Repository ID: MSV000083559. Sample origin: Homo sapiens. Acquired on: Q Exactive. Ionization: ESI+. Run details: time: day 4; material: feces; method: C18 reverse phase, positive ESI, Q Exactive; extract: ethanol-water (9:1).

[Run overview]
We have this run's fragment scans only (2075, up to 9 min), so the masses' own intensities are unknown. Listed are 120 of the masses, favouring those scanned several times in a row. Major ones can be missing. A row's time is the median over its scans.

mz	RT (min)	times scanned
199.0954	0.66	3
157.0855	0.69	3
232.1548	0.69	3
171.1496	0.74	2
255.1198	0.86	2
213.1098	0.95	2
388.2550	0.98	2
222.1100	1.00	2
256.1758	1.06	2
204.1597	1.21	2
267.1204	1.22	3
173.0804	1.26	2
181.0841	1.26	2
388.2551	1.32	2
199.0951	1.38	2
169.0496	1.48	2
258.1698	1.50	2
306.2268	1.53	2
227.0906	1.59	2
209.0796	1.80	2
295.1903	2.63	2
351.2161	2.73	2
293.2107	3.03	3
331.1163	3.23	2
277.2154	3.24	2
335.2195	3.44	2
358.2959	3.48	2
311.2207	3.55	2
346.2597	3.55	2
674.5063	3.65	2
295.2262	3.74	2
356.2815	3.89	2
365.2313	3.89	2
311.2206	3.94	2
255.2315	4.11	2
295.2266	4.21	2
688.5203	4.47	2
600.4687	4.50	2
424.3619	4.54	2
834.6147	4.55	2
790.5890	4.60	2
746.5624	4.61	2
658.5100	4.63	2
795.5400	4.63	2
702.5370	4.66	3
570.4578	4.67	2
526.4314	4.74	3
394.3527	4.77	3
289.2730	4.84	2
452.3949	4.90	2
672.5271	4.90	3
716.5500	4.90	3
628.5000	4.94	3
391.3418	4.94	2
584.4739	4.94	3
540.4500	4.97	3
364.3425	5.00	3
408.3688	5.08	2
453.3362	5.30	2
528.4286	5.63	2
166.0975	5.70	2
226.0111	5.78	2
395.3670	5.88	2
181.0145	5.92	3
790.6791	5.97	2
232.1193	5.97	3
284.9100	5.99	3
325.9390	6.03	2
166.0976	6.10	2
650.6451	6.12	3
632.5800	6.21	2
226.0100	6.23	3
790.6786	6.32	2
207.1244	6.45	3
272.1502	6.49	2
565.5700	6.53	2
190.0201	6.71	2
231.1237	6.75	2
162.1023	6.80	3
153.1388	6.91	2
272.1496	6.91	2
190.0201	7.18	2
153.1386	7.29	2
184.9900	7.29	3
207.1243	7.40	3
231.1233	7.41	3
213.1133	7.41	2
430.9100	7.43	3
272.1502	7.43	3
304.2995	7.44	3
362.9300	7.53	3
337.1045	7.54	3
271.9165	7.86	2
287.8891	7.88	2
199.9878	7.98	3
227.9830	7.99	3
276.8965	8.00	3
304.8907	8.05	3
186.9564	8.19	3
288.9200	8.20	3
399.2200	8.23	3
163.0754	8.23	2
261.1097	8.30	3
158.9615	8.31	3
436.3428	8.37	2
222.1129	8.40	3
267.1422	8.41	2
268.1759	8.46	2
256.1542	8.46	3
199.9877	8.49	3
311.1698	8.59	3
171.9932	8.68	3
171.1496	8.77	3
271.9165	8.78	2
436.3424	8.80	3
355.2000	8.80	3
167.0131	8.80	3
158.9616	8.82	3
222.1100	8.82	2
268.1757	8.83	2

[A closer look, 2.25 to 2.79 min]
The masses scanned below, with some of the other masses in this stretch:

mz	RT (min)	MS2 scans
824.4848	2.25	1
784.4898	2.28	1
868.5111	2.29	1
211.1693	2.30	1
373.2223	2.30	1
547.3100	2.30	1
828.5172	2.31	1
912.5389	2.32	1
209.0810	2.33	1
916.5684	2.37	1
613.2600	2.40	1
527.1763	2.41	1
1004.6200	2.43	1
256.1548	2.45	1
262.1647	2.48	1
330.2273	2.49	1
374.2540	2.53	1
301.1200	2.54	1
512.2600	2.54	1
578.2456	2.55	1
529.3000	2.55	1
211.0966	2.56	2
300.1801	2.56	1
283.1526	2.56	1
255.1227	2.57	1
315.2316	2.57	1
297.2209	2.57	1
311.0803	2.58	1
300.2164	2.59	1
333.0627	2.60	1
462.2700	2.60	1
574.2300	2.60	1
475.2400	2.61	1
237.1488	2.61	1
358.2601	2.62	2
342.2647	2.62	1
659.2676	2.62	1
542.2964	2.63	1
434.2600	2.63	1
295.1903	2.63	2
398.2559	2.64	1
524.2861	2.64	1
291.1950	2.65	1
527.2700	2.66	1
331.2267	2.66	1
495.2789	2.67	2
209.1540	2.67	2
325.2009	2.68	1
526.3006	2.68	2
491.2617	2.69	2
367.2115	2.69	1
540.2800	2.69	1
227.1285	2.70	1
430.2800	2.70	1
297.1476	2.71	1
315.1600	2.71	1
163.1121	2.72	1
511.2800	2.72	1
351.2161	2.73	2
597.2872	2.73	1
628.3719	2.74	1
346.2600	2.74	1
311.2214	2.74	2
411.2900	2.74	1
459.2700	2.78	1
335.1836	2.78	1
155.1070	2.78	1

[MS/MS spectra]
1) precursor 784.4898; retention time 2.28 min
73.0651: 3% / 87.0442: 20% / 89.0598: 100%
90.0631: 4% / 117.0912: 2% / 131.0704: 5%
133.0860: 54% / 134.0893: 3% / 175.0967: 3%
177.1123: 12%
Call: [M+NH4]+ of C34H70O18, probably HO-PEG17-OH, OCCOCCOCCOCCOCCOCCOCCOCCOCCOCCOCCOCCOCCOCCOCCOCCOCCO. (p = 0.87). Likely class: Organooxygen compounds.
Annotated peaks: 177.1123 = C8H17O4+ (*CCOCCOCCOCCO); 133.0860 = C6H13O3+ (*CCOCCOCCO); 131.0704 = C6H11O3+; 89.0598 = C4H9O2+ (*CCOCCO); 87.0442 = C4H7O2+
Structure candidates for C34H70O18 [M+NH4]+, most likely first: HO-PEG17-OH, OCCOCCOCCOCCOCCOCCOCCOCCOCCOCCOCCOCCOCCOCCOCCOCCOCCO, p=87%; not listed, p=13%

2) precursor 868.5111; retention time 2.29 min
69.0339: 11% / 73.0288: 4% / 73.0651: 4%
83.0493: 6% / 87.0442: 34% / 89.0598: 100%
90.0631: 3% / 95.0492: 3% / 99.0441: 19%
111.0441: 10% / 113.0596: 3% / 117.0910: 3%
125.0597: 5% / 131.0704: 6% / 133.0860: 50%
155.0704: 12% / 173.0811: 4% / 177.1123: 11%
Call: Fragments with one fitting formula: 89.0598 C4H9O2+, 87.0442 C4H7O2+. Often a marker: 89.0598 (polyethylene glycol unit); isomers are possible.

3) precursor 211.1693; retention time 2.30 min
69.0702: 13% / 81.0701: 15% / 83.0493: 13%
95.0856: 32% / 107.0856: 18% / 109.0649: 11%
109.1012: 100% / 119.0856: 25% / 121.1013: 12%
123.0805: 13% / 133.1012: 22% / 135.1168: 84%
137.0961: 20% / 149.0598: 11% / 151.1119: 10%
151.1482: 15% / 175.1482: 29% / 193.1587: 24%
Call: Likely formula C13H22O2 ([M+H]+, ion C13H23O2+). (p = 0.83).
Annotated peaks: 193.1587 = C13H21O+ (loss of H2O); 175.1482 = C13H19+ (loss of 2 H2O); 151.1482 = C11H19+ (loss of C2H4O2); 151.1119 = C10H15O+ (loss of C3H8O); 137.0961 = C9H13O+ (loss of C4H10O); 135.1168 = C10H15+ (loss of C3H8O2); 133.1012 = C10H13+; 123.0805 = C8H11O+ (loss of C5H12O); 121.1013 = C9H13+ (loss of C4H10O2); 109.1012 = C8H13+; 109.0649 = C7H9O+; 107.0856 = C8H11+; 95.0856 = C7H11+; 83.0493 = C5H7O+; 81.0701 = C6H9+; 69.0702 = C5H9+

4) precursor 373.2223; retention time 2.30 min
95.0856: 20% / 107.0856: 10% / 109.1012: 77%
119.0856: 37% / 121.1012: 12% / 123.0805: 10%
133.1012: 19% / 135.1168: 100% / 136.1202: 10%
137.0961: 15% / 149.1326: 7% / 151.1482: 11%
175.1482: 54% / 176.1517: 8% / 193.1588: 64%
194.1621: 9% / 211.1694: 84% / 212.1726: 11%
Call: Likely formula C19H32O7 ([M+H]+, ion C19H33O7+). (p = 0.98). Likely class: Fatty Acyls.
Annotated peaks: 211.1694 = C13H23O2+; 193.1588 = C13H21O+; 175.1482 = C13H19+; 151.1482 = C11H19+; 149.1326 = C11H17+; 137.0961 = C9H13O+; 135.1168 = C10H15+; 133.1012 = C10H13+; 123.0805 = C8H11O+; 121.1012 = C9H13+; 119.0856 = C9H11+; 109.1012 = C8H13+; 107.0856 = C8H11+; 95.0856 = C7H11+
Structure candidates for C19H32O7 [M+H]+, most likely first: CC1=CC(=O)CC(C)(C)C1CCC(C)OC1OC(CO)C(O)C(O)C1O, p=12%; not listed, p=88%

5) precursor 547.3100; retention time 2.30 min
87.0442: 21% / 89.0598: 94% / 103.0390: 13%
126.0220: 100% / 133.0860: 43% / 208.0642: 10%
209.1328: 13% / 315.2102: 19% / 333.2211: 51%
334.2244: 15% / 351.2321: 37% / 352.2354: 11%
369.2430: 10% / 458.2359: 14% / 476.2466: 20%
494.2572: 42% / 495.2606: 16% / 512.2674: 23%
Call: Fragments with one fitting formula: 103.0390 C4H7O3+, 89.0598 C4H9O2+, 87.0442 C4H7O2+. Often a marker: 89.0598 (polyethylene glycol unit); isomers are possible.

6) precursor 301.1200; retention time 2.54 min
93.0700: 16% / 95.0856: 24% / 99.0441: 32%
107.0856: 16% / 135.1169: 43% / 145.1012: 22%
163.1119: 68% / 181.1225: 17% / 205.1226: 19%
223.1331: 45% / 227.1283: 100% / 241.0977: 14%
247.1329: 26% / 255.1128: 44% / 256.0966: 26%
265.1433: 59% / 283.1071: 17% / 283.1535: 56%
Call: Ion formula probably C16H17N2O4+. A better scan would help confirm this.

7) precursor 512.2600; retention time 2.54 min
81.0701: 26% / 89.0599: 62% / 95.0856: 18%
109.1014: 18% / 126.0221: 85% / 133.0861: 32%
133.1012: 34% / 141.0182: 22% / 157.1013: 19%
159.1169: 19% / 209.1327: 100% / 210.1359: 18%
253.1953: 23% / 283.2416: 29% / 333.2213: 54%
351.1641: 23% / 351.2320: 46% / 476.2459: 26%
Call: Fragments with one fitting formula: 159.1169 C12H15+, 157.1013 C12H13+, 133.1012 C10H13+, 109.1014 C8H13+, 95.0856 C7H11+, 89.0599 C4H9O2+, 81.0701 C6H9+. Often a marker: 89.0599 (polyethylene glycol unit); isomers are possible.

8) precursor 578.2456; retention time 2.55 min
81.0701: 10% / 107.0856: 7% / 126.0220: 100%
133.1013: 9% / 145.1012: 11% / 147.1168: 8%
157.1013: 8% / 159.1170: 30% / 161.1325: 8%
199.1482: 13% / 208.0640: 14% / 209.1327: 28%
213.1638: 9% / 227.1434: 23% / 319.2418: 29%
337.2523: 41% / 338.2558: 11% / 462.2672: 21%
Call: [M+H-H2O]+ of C26H45NO10S2; a weak lead is 3-Sulfocholyltaurine, CC(CCC(=O)NCCS(=O)(=O)O)C1CCC2C3C(O)CC4CC(OS(=O)(=O)O)CCC4(C)C3CC(O)C12C or something close to it. (p = 0.52). Likely class: Steroids and steroid derivatives.
Annotated peaks: 462.2672 = C22H40NO9+; 337.2523 = C24H33O+; 319.2418 = C24H31+; 227.1434 = C16H19O+; 213.1638 = C16H21+; 209.1327 = C16H17+; 208.0640 = C7H14NO4S+; 199.1482 = C15H19+; 161.1325 = C12H17+; 159.1170 = C12H15+; 157.1013 = C12H13+; 147.1168 = C11H15+; 145.1012 = C11H13+; 133.1013 = C10H13+; 126.0220 = C2H8NO3S+; 107.0856 = C8H11+; 81.0701 = C6H9+
Structure candidates, most likely first: 3-Sulfocholyltaurine, CC(CCC(=O)NCCS(=O)(=O)O)C1CCC2C3C(O)CC4CC(OS(=O)(=O)O)CCC4(C)C3CC(O)C12C as [M+H-H2O]+, p=20%; CC(CCC(=O)NCCS(=O)(=O)O)C1CCC2C3C(OS(=O)(=O)O)CC4CC(O)CCC4(C)C3CC(O)C12C as [M+H-H2O]+, p=7%; CC(CCC(=O)NCCS(=O)(=O)O)C1CCC2C3C(O)C=C4CC(OS(=O)(=O)O)CCC4(C)C3CCC12C as [M+H]+, p=6%; not listed, p=67%

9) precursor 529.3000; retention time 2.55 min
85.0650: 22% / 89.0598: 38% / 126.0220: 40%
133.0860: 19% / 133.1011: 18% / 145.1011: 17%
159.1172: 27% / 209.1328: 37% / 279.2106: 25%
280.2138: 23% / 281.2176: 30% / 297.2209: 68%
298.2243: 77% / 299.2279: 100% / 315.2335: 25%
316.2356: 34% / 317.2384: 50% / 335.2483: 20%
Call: Fragments with one fitting formula: 159.1172 C12H15+, 145.1011 C11H13+, 133.1011 C10H13+, 89.0598 C4H9O2+. Often a marker: 89.0598 (polyethylene glycol unit); isomers are possible.

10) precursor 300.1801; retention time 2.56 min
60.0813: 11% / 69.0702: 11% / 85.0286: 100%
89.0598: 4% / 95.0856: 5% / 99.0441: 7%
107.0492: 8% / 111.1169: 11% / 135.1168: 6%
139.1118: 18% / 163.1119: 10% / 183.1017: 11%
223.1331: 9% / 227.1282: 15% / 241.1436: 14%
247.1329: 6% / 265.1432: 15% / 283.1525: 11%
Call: CAR 8:2;O, C15H25NO5, [M+H]+; acylcarnitine by its class-specific fragments.
Annotated peaks: 283.1525 = C15H23O5+ (loss of NH3); 265.1432 = C15H21O4+ (loss of H2O + NH3); 247.1329 = C15H19O3+ (loss of 2 H2O + NH3); 241.1436 = C13H21O4+ (loss of C2H5NO); 227.1282 = C12H19O4+ (loss of C3H7NO); 223.1331 = C13H19O3+ (loss of C2H7NO2); 183.1017 = C10H15O3+; 163.1119 = C11H15O+; 139.1118 = C9H15O+; 135.1168 = C10H15+; 111.1169 = C8H15+; 107.0492 = C7H7O+; 99.0441 = C5H7O2+; 95.0856 = C7H11+; 89.0598 = C4H9O2+; 85.0286 = C4H5O2+; 69.0702 = C5H9+; 60.0813 = C3H10N+

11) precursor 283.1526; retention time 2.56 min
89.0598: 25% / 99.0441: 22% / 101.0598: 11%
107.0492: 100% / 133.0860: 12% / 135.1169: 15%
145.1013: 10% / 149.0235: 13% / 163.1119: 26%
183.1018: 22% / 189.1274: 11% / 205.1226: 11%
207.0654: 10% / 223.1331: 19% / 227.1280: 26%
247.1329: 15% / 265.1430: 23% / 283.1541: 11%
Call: Comes out with scan 10, and together they fit one molecule, C15H25NO5, as [M+H]+ there and [M+H-NH3]+ here. So this ion is probably C15H23O5+.
Annotated peaks: 283.1541 = C15H23O5+ precursor; 265.1430 = C15H21O4+ (loss of H2O); 247.1329 = C15H19O3+ (loss of 2 H2O); 227.1280 = C12H19O4+ (loss of C3H4O); 223.1331 = C13H19O3+ (loss of C2H4O2); 205.1226 = C13H17O2+ (loss of C2H6O3); 189.1274 = C13H17O+ (loss of C2H6O4); 183.1018 = C10H15O3+; 163.1119 = C11H15O+; 149.0235 = C8H5O3+; 145.1013 = C11H13+; 135.1169 = C10H15+; 133.0860 = C6H13O3+; 107.0492 = C7H7O+; 101.0598 = C5H9O2+; 99.0441 = C5H7O2+; 89.0598 = C4H9O2+

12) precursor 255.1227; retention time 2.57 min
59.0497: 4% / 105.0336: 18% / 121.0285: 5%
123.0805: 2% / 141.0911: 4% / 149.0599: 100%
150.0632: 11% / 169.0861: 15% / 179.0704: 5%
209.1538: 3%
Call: Tentatively 2-[2-(2-hydroxyethoxy)ethoxy]ethyl benzoate, O=C(OCCOCCOCCO)c1ccccc1 (C13H18O5, [M+H]+). (p = 0.62). Likely class: Benzene and substituted derivatives.
Annotated peaks: 179.0704 = C10H11O3+ (loss of C3H8O2); 169.0861 = C9H13O3+ (loss of C4H6O2); 149.0599 = C9H9O2+; 141.0911 = C8H13O2+; 121.0285 = C7H5O2+; 105.0336 = C7H5O+; 59.0497 = C3H7O+
Structure candidates for C13H18O5 [M+H]+, most likely first: 2-[2-(2-hydroxyethoxy)ethoxy]ethyl benzoate, O=C(OCCOCCOCCO)c1ccccc1, p=62%; not listed, p=38%

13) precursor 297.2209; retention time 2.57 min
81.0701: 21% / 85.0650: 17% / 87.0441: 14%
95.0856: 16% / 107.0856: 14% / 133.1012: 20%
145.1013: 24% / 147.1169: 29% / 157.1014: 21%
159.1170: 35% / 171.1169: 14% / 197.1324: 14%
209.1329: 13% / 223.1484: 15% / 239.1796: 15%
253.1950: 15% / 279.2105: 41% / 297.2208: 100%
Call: Composition C21H29O+; not identified further. (p = 1.00). Likely class: Steroids and steroid derivatives.
Annotated peaks: 297.2208 = C21H29O+ precursor; 279.2105 = C21H27+ (loss of H2O); 253.1950 = C19H25+ (loss of C2H4O); 239.1796 = C18H23+ (loss of C3H6O); 223.1484 = C17H19+ (loss of C4H10O); 209.1329 = C16H17+ (loss of C5H12O); 197.1324 = C15H17+; 171.1169 = C13H15+; 159.1170 = C12H15+; 157.1014 = C12H13+; 147.1169 = C11H15+; 145.1013 = C11H13+; 133.1012 = C10H13+; 107.0856 = C8H11+; 95.0856 = C7H11+; 85.0650 = C5H9O+; 81.0701 = C6H9+

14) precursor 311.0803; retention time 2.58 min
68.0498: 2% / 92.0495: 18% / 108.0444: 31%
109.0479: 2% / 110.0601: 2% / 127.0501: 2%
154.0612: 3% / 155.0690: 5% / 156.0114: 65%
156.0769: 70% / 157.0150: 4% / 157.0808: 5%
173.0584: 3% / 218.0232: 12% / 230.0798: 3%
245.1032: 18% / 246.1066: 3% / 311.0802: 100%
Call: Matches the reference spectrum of Sulfadimethoxine. Formula C12H14N4O4S, ion [M+H]+, structure COc1cc(NS(=O)(=O)c2ccc(N)cc2)nc(OC)n1. The spectrum does not separate it from Sulfadoxine (COc1ncnc(NS(=O)(=O)c2ccc(N)cc2)c1OC). Belongs to Benzene and substituted derivatives.
Annotated peaks: 311.0802 = C12H15N4O4S+ precursor; 245.1032 = C12H13N4O2+ (loss of H2O2S); 218.0232 = C6H8N3O4S+ (loss of C6H7N); 156.0769 = C6H10N3O2+; 156.0114 = C6H6NO2S+; 154.0612 = C6H8N3O2+; 127.0501 = C5H7N2O2+; 110.0601 = C6H8NO+; 108.0444 = C6H6NO+; 92.0495 = C6H6N+

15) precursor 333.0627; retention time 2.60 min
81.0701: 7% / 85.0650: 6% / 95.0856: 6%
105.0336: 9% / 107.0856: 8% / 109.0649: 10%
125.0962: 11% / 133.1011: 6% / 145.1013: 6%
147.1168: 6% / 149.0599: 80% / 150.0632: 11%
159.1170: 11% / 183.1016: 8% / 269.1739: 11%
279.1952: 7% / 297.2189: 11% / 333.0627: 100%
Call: Elutes with scan 14, and the two masses fit one molecule, C12H14N4O4S, as [M+H]+ there and [M+Na]+ here. From this scan alone: Fragments with one fitting formula: 147.1168 C11H15+, 145.1013 C11H13+, 133.1011 C10H13+, 107.0856 C8H11+, 95.0856 C7H11+, 81.0701 C6H9+.

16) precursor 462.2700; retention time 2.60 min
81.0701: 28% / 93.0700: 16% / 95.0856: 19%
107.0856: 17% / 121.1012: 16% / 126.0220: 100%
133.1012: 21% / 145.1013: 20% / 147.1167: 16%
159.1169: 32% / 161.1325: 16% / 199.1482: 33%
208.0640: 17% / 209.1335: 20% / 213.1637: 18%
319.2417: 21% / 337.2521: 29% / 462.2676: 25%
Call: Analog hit: (((7a,12b)-7,12-dihydroxy-24-oxocholan-24-yl)amino)ethanesulfonic acid | CC(CCC(=O)NCCS(=O)(=O)O)C1CCC2C3C(O)CC4CCCCC4(C)C3CC(O)C12C | [M+H-2H2O]+ | delta -2.0157 | -H2. That gives C26H40NO4S+. The link is tentative.
Annotated peaks: 462.2676 = C26H40NO4S+ precursor; 337.2521 = C24H33O+; 319.2417 = C24H31+; 213.1637 = C16H21+; 209.1335 = C16H17+; 208.0640 = C7H14NO4S+; 199.1482 = C15H19+; 161.1325 = C12H17+; 159.1169 = C12H15+; 147.1167 = C11H15+; 145.1013 = C11H13+; 133.1012 = C10H13+; 126.0220 = C2H8NO3S+; 121.1012 = C9H13+; 107.0856 = C8H11+; 95.0856 = C7H11+; 93.0700 = C7H9+; 81.0701 = C6H9+

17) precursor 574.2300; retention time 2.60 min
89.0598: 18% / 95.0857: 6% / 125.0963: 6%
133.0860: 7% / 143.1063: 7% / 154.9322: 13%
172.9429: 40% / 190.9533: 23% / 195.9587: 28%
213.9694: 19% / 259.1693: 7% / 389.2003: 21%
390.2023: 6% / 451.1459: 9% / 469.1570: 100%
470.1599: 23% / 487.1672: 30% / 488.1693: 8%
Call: Fragments with one fitting formula: 95.0857 C7H11+, 89.0598 C4H9O2+. Often a marker: 89.0598 (polyethylene glycol unit); isomers are possible.

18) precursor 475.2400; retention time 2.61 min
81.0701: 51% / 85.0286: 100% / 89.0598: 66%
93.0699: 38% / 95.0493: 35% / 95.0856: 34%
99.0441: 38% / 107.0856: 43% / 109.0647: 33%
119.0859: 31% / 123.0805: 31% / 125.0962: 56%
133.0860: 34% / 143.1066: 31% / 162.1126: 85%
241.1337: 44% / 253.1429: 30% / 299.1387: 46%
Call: Fragments with one fitting formula: 119.0859 C9H11+, 107.0856 C8H11+, 95.0856 C7H11+, 93.0699 C7H9+, 89.0598 C4H9O2+, 85.0286 C4H5O2+, 81.0701 C6H9+. Often a marker: 89.0598 (polyethylene glycol unit); isomers are possible.

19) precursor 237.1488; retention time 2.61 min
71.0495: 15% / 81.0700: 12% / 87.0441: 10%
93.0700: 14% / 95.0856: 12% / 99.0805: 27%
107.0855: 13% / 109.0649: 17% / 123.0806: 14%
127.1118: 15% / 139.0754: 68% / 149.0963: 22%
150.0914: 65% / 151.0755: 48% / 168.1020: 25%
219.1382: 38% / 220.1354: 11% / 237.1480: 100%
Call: Likely formula C14H20O3 ([M+H]+, ion C14H21O3+). (p = 0.85).
Annotated peaks: 237.1480 = C14H21O3+ precursor; 219.1382 = C14H19O2+ (loss of H2O); 151.0755 = C9H11O2+ (loss of C5H10O); 149.0963 = C10H13O+ (loss of C4H8O2); 139.0754 = C8H11O2+ (loss of C6H10O); 127.1118 = C8H15O+; 123.0806 = C8H11O+; 109.0649 = C7H9O+; 107.0855 = C8H11+; 99.0805 = C6H11O+; 95.0856 = C7H11+; 93.0700 = C7H9+; 87.0441 = C4H7O2+; 81.0700 = C6H9+; 71.0495 = C4H7O+

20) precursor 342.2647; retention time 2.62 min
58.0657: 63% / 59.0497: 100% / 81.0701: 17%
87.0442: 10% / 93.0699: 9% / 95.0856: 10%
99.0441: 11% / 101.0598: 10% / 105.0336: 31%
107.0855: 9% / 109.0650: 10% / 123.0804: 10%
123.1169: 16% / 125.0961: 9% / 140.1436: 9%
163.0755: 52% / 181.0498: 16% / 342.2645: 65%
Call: Ion formula probably C19H36NO4+. (p = 0.78).
Annotated peaks: 342.2645 = C19H36NO4+ precursor; 163.0755 = C10H11O2+; 140.1436 = C9H18N+; 125.0961 = C8H13O+; 123.1169 = C9H15+; 123.0804 = C8H11O+; 109.0650 = C7H9O+; 107.0855 = C8H11+; 105.0336 = C7H5O+; 101.0598 = C5H9O2+; 99.0441 = C5H7O2+; 95.0856 = C7H11+; 93.0699 = C7H9+; 87.0442 = C4H7O2+; 81.0701 = C6H9+; 59.0497 = C3H7O+; 58.0657 = C3H8N+

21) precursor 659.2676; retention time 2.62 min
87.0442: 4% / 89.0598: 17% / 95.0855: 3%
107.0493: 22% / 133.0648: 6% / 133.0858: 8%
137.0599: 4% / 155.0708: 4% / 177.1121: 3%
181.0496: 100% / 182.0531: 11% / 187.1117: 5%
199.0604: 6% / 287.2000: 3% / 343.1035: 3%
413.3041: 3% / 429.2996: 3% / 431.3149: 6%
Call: Likely formula C34H42O13 ([M+H]+, ion C34H43O13+). (p = 0.82).
Annotated peaks: 199.0604 = C9H11O5+; 187.1117 = C13H15O+; 181.0496 = C9H9O4+; 155.0708 = C8H11O3+; 133.0858 = C6H13O3+; 133.0648 = C9H9O+; 107.0493 = C7H7O+; 89.0598 = C4H9O2+
Structure candidates for C34H42O13 [M+H]+, most likely first: COc1cc(C(=O)OCC2OC(OC(CCc3ccc(O)cc3)CC(O)CCc3ccc(O)cc3)C(O)C(O)C2O)cc(OC)c1O (in silico), p=17%; not listed, p=83%

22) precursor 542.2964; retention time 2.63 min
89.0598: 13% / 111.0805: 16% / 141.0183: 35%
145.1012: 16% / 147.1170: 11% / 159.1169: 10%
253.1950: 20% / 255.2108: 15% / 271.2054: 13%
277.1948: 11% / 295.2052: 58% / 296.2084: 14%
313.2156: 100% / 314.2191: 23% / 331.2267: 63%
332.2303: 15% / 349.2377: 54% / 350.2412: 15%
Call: Likely formula C27H40O10 ([M+NH4]+, ion C27H44NO10+). (p = 0.92). Likely class: Steroids and steroid derivatives.
Annotated peaks: 349.2377 = C21H33O4+; 331.2267 = C21H31O3+; 313.2156 = C21H29O2+; 295.2052 = C21H27O+; 277.1948 = C21H25+; 271.2054 = C19H27O+; 255.2108 = C19H27+; 253.1950 = C19H25+; 159.1169 = C12H15+; 147.1170 = C11H15+; 145.1012 = C11H13+; 141.0183 = C6H5O4+; 111.0805 = C7H11O+; 89.0598 = C4H9O2+
Structure candidates for C27H40O10 [M+NH4]+, most likely first: CC12CC(=O)C3C(CCC4CC(O)CCC43C)C1CCC2C(=O)COC1OC(C(=O)O)C(O)C(O)C1O, p=25%; CC12CC(=O)C3C(CCC4CC(OC5OC(C(=O)O)C(O)C(O)C5O)CCC43C)C1CCC2C(=O)CO, p=15%; not listed, p=60%

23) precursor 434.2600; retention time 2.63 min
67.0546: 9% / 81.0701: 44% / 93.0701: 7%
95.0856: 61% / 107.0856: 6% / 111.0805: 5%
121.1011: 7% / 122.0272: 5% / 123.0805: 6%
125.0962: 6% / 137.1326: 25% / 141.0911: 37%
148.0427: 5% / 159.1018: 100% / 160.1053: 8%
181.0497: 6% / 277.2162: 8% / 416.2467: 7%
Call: Ion formula probably C21H40NO6S+. (p = 0.78).
Annotated peaks: 416.2467 = C21H38NO5S+ (loss of H2O); 277.2162 = C18H29O2+; 181.0497 = C9H9O4+; 159.1018 = C8H15O3+; 148.0427 = C5H10NO2S+; 141.0911 = C8H13O2+; 137.1326 = C10H17+; 125.0962 = C8H13O+; 123.0805 = C8H11O+; 122.0272 = C3H8NO2S+; 121.1011 = C9H13+; 111.0805 = C7H11O+; 107.0856 = C8H11+; 95.0856 = C7H11+; 93.0701 = C7H9+; 81.0701 = C6H9+; 67.0546 = C5H7+

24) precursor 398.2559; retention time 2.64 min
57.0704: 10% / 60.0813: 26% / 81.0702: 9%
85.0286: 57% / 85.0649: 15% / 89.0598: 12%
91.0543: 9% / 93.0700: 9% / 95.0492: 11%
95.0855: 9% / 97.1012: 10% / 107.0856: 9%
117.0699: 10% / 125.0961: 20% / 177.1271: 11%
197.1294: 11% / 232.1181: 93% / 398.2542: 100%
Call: acylcarnitine; CAR 14:3;O2; C21H35NO6; [M+H]+.
Annotated peaks: 398.2542 = C21H36NO6+ precursor; 232.1181 = C10H18NO5+; 177.1271 = C12H17O+; 125.0961 = C8H13O+; 117.0699 = C9H9+; 107.0856 = C8H11+; 97.1012 = C7H13+; 95.0855 = C7H11+; 95.0492 = C6H7O+; 93.0700 = C7H9+; 91.0543 = C7H7+; 85.0649 = C5H9O+; 85.0286 = C4H5O2+; 81.0702 = C6H9+; 60.0813 = C3H10N+; 57.0704 = C4H9+

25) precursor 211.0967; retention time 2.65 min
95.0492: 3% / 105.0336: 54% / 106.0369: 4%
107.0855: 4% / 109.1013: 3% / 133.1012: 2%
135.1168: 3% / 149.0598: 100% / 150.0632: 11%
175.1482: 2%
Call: [M+H]+ of C11H14O4; a weak lead is 2-(2-Hydroxyethoxy)ethyl benzoate, O=C(OCCOCCO)c1ccccc1 or something close to it. (p = 0.52). Likely class: Benzene and substituted derivatives.
Annotated peaks: 149.0598 = C9H9O2+ (loss of C2H6O2); 105.0336 = C7H5O+
Structure candidates for C11H14O4 [M+H]+, most likely first: 2-(2-Hydroxyethoxy)ethyl benzoate, O=C(OCCOCCO)c1ccccc1, p=44%; not listed, p=56%

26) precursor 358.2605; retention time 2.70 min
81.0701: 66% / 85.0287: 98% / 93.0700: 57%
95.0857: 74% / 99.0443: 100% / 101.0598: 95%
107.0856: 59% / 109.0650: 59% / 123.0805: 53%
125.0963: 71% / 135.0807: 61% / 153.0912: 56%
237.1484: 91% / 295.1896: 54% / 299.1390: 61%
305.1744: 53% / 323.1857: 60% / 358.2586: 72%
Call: Likely formula C19H32O5 ([M+NH4]+, ion C19H36NO5+). A better scan would help confirm this. (p = 0.80).
Annotated peaks: 358.2586 = C19H36NO5+ precursor; 295.1896 = C17H27O4+; 153.0912 = C9H13O2+; 135.0807 = C9H11O+; 125.0963 = C8H13O+; 123.0805 = C8H11O+; 109.0650 = C7H9O+; 107.0856 = C8H11+; 101.0598 = C5H9O2+; 99.0443 = C5H7O2+; 95.0857 = C7H11+; 93.0700 = C7H9+; 85.0287 = C4H5O2+; 81.0701 = C6H9+

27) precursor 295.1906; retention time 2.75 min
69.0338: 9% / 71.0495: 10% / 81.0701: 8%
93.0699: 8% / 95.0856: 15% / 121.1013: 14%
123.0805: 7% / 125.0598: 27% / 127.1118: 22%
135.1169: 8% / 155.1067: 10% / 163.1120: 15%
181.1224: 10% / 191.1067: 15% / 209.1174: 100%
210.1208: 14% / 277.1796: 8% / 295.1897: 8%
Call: Likely formula C17H26O4 ([M+H]+, ion C17H27O4+). (p = 0.87).
Annotated peaks: 295.1897 = C17H27O4+ precursor; 277.1796 = C17H25O3+ (loss of H2O); 209.1174 = C12H17O3+ (loss of C5H10O); 191.1067 = C12H15O2+; 181.1224 = C11H17O2+; 163.1120 = C11H15O+; 155.1067 = C9H15O2+; 135.1169 = C10H15+; 127.1118 = C8H15O+; 125.0598 = C7H9O2+; 123.0805 = C8H11O+; 121.1013 = C9H13+; 95.0856 = C7H11+; 93.0699 = C7H9+; 81.0701 = C6H9+; 71.0495 = C4H7O+; 69.0338 = C4H5O+

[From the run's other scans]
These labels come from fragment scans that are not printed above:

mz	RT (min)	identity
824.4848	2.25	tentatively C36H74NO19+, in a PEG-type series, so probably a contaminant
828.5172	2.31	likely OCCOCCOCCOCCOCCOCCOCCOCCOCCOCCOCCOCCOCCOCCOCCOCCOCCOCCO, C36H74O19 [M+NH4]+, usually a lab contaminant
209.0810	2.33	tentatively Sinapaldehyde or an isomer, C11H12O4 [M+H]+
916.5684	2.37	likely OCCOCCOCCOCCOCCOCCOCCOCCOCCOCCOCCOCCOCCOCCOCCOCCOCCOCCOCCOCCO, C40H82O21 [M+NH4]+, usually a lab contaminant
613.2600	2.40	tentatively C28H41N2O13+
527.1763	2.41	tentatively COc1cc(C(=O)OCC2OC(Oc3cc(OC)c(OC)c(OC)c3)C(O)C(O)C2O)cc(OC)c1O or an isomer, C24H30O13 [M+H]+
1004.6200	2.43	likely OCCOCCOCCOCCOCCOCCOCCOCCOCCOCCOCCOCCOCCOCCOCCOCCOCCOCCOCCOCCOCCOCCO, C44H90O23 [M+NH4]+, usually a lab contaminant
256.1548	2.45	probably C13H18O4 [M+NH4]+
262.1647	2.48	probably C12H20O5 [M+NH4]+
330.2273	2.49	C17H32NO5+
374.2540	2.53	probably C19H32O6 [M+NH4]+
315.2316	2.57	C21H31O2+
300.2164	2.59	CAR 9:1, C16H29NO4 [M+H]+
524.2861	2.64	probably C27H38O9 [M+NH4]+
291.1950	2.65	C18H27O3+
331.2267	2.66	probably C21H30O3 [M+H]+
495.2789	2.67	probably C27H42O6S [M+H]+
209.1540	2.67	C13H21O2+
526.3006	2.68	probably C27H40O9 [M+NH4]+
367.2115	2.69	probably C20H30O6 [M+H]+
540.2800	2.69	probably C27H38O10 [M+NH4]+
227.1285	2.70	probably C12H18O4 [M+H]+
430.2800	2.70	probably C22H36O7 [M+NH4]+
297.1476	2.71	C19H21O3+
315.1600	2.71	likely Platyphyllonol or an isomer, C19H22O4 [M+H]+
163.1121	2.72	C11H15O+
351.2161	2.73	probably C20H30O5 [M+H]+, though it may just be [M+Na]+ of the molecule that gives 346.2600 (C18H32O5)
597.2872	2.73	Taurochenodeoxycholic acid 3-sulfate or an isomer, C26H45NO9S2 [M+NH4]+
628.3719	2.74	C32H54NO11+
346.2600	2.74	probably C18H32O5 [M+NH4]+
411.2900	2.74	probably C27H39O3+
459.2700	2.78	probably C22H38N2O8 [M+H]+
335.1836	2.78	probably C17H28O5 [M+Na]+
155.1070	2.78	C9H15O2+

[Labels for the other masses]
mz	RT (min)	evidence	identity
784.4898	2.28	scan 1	likely HO-PEG17-OH, C34H70O18 [M+NH4]+, usually a lab contaminant
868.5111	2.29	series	likely an ethoxylated polymer, in a series 44.026 Da apart in neutral mass
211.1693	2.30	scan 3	probably C13H22O2 [M+H]+
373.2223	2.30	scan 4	probably C19H32O7 [M+H]+
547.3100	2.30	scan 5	not assigned
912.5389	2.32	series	likely an ethoxylated polymer, in a series 44.026 Da apart in neutral mass
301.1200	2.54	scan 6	tentatively C16H17N2O4+
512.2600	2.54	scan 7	not assigned
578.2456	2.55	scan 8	tentatively 3-Sulfocholyltaurine or an isomer, C26H45NO10S2 [M+H-H2O]+
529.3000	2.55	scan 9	not assigned
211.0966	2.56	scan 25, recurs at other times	tentatively 2-(2-Hydroxyethoxy)ethyl benzoate or an isomer, C11H14O4 [M+H]+, usually a lab contaminant (perhaps background, or a peak's tail)
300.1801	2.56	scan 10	CAR 8:2;O, C15H25NO5 [M+H]+
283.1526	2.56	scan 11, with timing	probably [M+H-NH3]+ of the molecule that gives 300.1801 (CAR 8:2;O)
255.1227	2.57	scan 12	tentatively 2-[2-(2-hydroxyethoxy)ethoxy]ethyl benzoate, C13H18O5 [M+H]+, usually a lab contaminant
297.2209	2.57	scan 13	C21H29O+
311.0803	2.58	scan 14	putatively Sulfadimethoxine or an isomer, C12H14N4O4S [M+H]+, often an added standard
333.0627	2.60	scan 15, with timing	probably [M+Na]+ of the molecule that gives 311.0803 (putatively Sulfadimethoxine or an isomer), often an added standard
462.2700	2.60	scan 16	C26H40NO4S+
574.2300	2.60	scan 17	not assigned
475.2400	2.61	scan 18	not assigned
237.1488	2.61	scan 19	probably C14H20O3 [M+H]+
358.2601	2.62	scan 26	probably C19H32O5 [M+NH4]+
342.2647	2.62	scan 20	tentatively C19H36NO4+
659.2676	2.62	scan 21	probably C34H42O13 [M+H]+
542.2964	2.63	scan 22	probably C27H40O10 [M+NH4]+
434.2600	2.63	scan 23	tentatively C21H40NO6S+
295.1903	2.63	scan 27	probably C17H26O4 [M+H]+
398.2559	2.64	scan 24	CAR 14:3;O2, C21H35NO6 [M+H]+
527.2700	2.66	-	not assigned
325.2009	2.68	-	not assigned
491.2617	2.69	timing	probably [M+H-H2O]+ of the molecule that gives 526.3006 (C27H40O9)
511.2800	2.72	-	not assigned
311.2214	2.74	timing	probably [M+H-H2O]+ of the molecule that gives 346.2600 (C18H32O5)

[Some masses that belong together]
- At 2.56 min, 2 masses probably come from one molecule, CAR 8:2;O (C15H25NO5): 300.1801 [M+H]+ and 283.1526 [M+H-NH3]+.
- At 2.58 min, 2 masses probably come from one molecule, putatively Sulfadimethoxine or an isomer (C12H14N4O4S), often an added standard: 311.0803 [M+H]+ and 333.0627 [M+Na]+.
- At 2.68 min, 2 masses probably come from one molecule, C27H40O9: 526.3006 [M+NH4]+ and 491.2617 [M+H-H2O]+.
- At 2.74 min, 2 masses probably come from one molecule, C18H32O5: 346.2600 [M+NH4]+ and 311.2214 [M+H-H2O]+.